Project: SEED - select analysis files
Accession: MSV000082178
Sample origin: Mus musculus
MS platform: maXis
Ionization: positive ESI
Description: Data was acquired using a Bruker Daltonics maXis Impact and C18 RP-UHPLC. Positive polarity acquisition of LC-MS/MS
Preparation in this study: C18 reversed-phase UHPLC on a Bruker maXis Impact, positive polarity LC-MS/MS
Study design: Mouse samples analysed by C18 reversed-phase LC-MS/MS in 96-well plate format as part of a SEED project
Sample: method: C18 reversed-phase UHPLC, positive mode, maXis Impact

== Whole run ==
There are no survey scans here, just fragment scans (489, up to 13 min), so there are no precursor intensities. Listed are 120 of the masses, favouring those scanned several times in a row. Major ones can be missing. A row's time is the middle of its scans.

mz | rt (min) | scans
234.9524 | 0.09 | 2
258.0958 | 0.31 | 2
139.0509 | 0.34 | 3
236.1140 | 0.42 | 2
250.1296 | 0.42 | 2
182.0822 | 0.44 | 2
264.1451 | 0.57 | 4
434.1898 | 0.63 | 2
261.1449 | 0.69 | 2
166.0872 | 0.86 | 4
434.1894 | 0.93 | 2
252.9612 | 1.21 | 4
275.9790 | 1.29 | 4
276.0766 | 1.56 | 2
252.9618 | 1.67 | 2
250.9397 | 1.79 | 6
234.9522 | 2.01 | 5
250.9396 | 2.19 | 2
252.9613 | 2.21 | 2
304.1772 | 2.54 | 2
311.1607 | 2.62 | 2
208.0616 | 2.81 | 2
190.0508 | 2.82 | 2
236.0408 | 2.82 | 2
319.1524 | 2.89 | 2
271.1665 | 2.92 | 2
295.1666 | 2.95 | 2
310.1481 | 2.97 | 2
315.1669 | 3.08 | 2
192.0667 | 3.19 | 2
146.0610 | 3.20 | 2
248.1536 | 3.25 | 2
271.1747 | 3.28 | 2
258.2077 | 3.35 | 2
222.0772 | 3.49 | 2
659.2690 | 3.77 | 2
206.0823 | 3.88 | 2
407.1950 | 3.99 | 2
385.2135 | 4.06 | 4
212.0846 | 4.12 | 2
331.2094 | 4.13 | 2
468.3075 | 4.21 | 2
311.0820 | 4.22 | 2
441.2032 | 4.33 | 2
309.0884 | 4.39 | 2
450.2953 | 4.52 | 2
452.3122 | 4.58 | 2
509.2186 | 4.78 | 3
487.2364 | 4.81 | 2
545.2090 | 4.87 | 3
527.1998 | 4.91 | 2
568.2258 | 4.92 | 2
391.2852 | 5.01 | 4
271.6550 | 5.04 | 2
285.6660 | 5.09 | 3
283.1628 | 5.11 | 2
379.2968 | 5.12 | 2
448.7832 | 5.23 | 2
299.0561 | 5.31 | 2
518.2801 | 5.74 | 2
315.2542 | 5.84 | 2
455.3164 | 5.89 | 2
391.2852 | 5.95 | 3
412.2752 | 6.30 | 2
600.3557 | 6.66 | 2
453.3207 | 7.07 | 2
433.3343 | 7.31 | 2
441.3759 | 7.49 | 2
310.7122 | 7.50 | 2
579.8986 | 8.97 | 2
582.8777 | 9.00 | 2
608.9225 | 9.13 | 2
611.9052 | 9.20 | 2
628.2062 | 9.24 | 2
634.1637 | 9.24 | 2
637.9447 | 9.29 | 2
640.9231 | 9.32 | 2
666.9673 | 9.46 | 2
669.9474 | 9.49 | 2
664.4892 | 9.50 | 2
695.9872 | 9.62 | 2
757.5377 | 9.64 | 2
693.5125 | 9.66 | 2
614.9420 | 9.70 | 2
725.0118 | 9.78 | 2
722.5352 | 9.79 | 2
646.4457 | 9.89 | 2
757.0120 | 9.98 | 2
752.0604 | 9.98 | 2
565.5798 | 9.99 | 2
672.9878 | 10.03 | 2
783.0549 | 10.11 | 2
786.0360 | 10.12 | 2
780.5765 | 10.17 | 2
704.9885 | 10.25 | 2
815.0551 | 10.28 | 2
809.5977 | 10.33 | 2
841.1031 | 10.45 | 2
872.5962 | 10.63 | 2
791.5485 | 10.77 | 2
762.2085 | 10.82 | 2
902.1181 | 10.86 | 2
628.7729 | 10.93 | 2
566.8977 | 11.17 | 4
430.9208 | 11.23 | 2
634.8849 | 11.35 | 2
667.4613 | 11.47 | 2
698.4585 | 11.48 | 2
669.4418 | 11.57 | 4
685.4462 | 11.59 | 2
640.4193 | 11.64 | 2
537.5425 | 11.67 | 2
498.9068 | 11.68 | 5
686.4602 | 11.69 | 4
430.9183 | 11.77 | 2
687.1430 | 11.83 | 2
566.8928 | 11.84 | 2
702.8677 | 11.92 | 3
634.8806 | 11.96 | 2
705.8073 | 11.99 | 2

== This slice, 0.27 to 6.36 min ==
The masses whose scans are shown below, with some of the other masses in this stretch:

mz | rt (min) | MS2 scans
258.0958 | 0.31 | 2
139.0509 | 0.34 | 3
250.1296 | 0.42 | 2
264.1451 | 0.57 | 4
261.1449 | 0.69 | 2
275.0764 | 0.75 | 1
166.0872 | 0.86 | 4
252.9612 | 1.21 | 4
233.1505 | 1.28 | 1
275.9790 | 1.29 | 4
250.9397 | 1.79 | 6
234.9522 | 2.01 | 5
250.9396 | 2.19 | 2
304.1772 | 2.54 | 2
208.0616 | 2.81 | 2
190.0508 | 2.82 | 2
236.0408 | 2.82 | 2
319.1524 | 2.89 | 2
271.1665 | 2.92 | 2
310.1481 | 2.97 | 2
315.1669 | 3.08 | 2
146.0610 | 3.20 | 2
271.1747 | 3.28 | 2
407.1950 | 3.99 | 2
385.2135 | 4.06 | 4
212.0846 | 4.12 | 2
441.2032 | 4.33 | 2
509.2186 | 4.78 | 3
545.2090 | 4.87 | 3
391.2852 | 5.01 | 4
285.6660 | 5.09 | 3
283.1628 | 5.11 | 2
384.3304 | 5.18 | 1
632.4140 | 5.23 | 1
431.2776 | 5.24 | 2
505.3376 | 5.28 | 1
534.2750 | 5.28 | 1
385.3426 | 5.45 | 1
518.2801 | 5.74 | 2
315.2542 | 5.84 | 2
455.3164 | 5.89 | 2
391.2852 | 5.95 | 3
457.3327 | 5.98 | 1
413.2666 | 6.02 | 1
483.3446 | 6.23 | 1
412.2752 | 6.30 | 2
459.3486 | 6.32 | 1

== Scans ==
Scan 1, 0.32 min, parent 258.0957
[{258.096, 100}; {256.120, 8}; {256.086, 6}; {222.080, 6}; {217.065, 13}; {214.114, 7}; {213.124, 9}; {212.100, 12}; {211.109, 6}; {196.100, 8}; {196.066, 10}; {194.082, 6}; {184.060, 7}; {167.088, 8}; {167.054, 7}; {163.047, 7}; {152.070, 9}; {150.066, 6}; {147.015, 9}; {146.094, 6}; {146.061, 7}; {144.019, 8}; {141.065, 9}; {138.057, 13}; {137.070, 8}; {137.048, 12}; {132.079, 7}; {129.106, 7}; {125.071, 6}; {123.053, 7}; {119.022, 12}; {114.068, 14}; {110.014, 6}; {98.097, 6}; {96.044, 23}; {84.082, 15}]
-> Composition C9H17NNaO6+; not identified further. This ion alone may not settle the call.

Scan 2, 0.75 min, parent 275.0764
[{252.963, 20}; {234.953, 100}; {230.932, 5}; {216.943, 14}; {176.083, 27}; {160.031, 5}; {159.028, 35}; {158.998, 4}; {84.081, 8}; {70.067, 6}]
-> Reads as inorganic or metal-containing ion. Estimated probability 0.80.

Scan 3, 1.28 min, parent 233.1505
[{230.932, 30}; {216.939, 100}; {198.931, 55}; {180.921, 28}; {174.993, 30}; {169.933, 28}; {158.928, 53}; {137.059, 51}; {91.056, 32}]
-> Composition C10H21N2O4+; not identified further. This scan alone may not settle the call. Much of the strong signal is not assigned to this ion.

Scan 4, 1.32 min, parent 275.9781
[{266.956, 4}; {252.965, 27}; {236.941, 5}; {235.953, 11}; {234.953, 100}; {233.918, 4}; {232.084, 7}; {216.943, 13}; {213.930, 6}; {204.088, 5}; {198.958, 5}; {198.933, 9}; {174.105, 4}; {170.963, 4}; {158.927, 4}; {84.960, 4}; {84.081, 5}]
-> Reads as inorganic or metal-containing ion. Estimated probability 0.80.

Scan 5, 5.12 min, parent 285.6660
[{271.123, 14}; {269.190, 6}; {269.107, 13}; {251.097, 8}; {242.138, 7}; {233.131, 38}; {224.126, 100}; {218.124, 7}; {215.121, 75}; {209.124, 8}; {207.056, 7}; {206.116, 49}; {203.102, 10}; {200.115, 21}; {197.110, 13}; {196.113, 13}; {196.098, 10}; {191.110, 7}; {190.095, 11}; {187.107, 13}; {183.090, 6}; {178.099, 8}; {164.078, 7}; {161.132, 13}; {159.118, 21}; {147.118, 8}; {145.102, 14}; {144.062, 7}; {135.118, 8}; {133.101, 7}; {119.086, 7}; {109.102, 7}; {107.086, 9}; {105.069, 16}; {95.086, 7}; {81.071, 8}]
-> Fragments with one fitting formula: 81.071 C6H9+.

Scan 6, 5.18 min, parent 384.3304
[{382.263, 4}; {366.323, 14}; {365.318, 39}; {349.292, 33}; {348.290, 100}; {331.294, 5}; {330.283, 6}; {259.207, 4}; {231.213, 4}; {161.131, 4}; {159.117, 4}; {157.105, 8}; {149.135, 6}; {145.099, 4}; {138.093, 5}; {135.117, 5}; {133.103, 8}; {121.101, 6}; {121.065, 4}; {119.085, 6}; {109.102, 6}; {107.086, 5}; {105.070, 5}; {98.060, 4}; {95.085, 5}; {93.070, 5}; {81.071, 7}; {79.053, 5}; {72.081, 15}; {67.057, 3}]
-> Fragments with one fitting formula: 133.103 C10H13+, 109.102 C8H13+, 105.070 C8H9+, 81.071 C6H9+, 72.081 C4H10N+.

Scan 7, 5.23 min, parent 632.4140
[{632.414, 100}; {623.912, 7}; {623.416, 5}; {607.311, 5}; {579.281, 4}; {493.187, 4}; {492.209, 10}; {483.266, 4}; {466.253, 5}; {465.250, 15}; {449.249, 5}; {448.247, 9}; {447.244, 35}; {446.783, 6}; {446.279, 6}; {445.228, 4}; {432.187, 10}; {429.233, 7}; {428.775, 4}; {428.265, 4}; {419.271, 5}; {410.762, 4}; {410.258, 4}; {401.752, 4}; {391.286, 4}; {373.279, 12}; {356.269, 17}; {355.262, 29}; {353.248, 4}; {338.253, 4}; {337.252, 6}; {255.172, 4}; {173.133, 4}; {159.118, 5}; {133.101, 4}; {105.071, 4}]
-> Fragments with one fitting formula: 173.133 C13H17+, 159.118 C12H15+, 105.071 C8H9+.

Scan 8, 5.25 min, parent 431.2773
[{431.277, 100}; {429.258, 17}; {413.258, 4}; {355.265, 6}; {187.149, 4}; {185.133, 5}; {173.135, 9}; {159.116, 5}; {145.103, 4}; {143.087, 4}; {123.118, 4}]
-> Tentative composition C24H40NaO5+. Estimated probability 0.79.

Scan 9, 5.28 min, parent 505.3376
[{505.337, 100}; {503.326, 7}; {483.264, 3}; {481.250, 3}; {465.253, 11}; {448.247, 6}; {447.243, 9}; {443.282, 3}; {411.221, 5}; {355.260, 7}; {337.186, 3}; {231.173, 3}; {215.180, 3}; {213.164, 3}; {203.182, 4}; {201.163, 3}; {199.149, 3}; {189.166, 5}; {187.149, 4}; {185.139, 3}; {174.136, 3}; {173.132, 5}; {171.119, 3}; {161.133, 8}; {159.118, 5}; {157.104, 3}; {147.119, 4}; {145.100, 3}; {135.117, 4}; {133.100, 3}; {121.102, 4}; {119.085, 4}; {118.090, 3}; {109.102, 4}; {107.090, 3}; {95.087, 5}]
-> Fragments with one fitting formula: 161.133 C12H17+, 159.118 C12H15+, 135.117 C10H15+, 121.102 C9H13+, 95.087 C7H11+.

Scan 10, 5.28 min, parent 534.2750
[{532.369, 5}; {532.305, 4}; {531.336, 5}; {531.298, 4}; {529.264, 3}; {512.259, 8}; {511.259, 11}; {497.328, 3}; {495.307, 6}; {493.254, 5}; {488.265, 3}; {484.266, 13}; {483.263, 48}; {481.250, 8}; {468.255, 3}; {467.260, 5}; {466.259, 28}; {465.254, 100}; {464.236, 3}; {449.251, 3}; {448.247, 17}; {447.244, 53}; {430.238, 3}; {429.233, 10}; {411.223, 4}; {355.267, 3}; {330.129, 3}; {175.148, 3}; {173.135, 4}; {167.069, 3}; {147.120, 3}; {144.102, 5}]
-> Formula candidates: C25H44NO9S+ 0.21.

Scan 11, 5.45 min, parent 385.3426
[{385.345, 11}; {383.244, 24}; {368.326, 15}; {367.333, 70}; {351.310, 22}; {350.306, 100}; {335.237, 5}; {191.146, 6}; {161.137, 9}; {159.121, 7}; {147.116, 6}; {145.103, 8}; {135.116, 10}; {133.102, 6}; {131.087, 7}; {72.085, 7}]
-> Mass differences fit H2O to 367.333, H2O + NH3 to 350.306. Tentative composition C22H45N2O3+. Estimated probability 0.72.

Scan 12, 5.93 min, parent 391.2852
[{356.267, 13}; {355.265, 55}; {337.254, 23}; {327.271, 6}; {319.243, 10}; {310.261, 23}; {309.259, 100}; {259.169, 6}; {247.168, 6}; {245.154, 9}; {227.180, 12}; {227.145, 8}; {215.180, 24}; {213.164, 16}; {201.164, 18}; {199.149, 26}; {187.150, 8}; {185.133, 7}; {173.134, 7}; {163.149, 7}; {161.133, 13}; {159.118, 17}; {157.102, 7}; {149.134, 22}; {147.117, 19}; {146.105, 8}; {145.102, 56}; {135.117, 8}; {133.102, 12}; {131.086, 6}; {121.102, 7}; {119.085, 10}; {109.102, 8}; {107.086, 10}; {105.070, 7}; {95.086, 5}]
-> Putatively 12-Ketolithocholic acid (C24H38O4, [M+H]+): CC(CCC(=O)O)C1CCC2C3CCC4CC(O)CCC4(C)C3CC(=O)C12C Isomers are not excluded. (Lipids and lipid-like molecules / Steroids and steroid derivatives)

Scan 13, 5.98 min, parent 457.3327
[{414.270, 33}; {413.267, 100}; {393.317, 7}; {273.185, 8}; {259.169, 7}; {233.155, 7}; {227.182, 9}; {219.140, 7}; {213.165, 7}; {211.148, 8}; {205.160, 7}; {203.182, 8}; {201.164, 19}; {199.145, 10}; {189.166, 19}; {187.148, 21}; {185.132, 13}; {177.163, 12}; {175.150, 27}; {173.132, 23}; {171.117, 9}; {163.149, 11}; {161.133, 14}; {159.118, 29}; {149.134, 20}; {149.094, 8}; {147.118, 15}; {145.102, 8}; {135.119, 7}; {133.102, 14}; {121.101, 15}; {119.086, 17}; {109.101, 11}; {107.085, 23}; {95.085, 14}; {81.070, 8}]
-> Tentative composition C29H45O4+. Estimated probability 0.85.

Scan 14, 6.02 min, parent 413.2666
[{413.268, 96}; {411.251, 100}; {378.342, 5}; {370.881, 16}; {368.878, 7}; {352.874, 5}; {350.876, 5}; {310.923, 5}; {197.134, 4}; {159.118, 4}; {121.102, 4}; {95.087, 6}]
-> Elutes with scan 12, and together they fit one molecule, C24H38O4, as [M+H]+ there and [M+Na]+ here. The ion is then C24H38NaO4+.

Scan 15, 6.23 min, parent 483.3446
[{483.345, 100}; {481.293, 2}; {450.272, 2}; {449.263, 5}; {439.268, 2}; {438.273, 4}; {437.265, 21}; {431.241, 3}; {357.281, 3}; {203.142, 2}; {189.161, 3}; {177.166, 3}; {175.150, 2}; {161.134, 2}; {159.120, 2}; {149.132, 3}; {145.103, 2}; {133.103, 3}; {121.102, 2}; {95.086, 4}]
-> Fragments with one fitting formula: 161.134 C12H17+, 133.103 C10H13+, 121.102 C9H13+, 95.086 C7H11+.

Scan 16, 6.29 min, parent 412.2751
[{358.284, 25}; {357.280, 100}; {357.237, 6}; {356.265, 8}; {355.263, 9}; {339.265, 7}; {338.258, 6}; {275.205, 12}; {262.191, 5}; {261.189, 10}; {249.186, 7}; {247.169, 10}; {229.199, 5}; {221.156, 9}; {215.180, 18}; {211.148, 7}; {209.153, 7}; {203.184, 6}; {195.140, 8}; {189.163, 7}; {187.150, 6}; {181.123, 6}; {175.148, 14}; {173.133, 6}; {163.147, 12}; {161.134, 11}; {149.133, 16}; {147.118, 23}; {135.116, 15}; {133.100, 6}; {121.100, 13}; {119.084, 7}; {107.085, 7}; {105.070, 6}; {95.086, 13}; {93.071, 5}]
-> Fragments with one fitting formula: 161.134 C12H17+, 149.133 C11H17+, 147.118 C11H15+, 105.070 C8H9+, 95.086 C7H11+.

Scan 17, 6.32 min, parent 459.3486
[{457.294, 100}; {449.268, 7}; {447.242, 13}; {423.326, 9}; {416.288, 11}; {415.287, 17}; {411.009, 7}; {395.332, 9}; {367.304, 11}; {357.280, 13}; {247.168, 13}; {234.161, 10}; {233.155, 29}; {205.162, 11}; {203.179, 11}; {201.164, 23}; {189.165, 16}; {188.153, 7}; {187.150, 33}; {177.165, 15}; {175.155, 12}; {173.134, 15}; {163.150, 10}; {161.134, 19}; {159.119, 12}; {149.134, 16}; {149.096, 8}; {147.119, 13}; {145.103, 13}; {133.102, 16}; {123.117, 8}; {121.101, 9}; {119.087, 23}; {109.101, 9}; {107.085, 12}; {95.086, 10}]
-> Composition C29H47O4+; not identified further. Estimated probability 0.98.
Candidates for C29H46O4 [M+H]+, with the chance of each:
- CC1CCCC2(C(=O)O)CCC3(C)C(=CCC4C5(C)CC(O)C(O)C(C)(C)C5CCC43C)C12: 7%
- Platanic acid, CC(=O)C1CCC2(C(=O)O)CCC3(C)C(CCC4C5(C)CCC(O)C(C)(C)C5CCC43C)C12: 5%
- not listed: 88%

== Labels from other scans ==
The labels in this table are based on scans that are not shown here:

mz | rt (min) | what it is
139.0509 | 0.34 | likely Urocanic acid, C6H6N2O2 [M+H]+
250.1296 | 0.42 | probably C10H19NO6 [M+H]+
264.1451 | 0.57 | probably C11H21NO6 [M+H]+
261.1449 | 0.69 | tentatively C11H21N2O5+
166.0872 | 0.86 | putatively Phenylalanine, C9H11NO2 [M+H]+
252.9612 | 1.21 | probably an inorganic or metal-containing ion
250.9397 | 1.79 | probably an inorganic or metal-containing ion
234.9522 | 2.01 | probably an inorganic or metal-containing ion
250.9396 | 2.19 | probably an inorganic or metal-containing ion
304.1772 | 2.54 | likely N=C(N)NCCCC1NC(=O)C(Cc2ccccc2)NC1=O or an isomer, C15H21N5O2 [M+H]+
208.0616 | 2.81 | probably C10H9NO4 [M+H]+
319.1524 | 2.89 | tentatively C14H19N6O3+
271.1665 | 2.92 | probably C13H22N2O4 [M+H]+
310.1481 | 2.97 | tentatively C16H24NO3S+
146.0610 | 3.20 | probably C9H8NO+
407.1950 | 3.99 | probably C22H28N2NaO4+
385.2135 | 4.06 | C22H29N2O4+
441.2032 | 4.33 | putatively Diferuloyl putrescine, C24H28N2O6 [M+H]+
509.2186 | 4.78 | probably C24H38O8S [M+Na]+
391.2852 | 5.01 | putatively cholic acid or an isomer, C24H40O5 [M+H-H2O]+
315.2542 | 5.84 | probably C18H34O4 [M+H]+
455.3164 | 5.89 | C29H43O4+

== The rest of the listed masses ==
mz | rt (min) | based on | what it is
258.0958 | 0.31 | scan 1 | probably C9H17NNaO6+
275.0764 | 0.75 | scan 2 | probably an inorganic or metal-containing ion
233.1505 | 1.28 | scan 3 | probably C10H21N2O4+ (the spectrum may be mixed)
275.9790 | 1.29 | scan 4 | probably an inorganic or metal-containing ion
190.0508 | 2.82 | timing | probably [M+H-H2O]+ of the molecule that gives 208.0616 (C10H9NO4)
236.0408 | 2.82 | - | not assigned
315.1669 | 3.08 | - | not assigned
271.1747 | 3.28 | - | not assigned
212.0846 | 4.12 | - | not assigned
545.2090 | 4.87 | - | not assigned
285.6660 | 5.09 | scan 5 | not assigned
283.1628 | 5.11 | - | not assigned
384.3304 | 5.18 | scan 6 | not assigned
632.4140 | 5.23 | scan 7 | not assigned
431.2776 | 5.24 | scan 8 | tentatively C24H40NaO5+
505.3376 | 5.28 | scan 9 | not assigned
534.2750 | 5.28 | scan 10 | not assigned
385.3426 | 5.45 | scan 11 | tentatively C22H45N2O3+
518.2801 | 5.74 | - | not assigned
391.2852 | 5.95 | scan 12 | putatively 12-Ketolithocholic acid, C24H38O4 [M+H]+
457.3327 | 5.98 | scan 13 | tentatively C29H45O4+
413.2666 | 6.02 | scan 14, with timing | probably [M+Na]+ of the molecule that gives 391.2852 (putatively 12-Ketolithocholic acid)
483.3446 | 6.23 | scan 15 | not assigned
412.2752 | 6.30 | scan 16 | not assigned
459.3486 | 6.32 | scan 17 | C29H47O4+

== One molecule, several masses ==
- At 2.81 min, 2 masses probably come from one molecule, C10H9NO4: 208.0616 [M+H]+ and 190.0508 [M+H-H2O]+.
- At 5.95 min, 2 masses probably come from one molecule, putatively 12-Ketolithocholic acid (C24H38O4): 391.2852 [M+H]+ and 413.2666 [M+Na]+.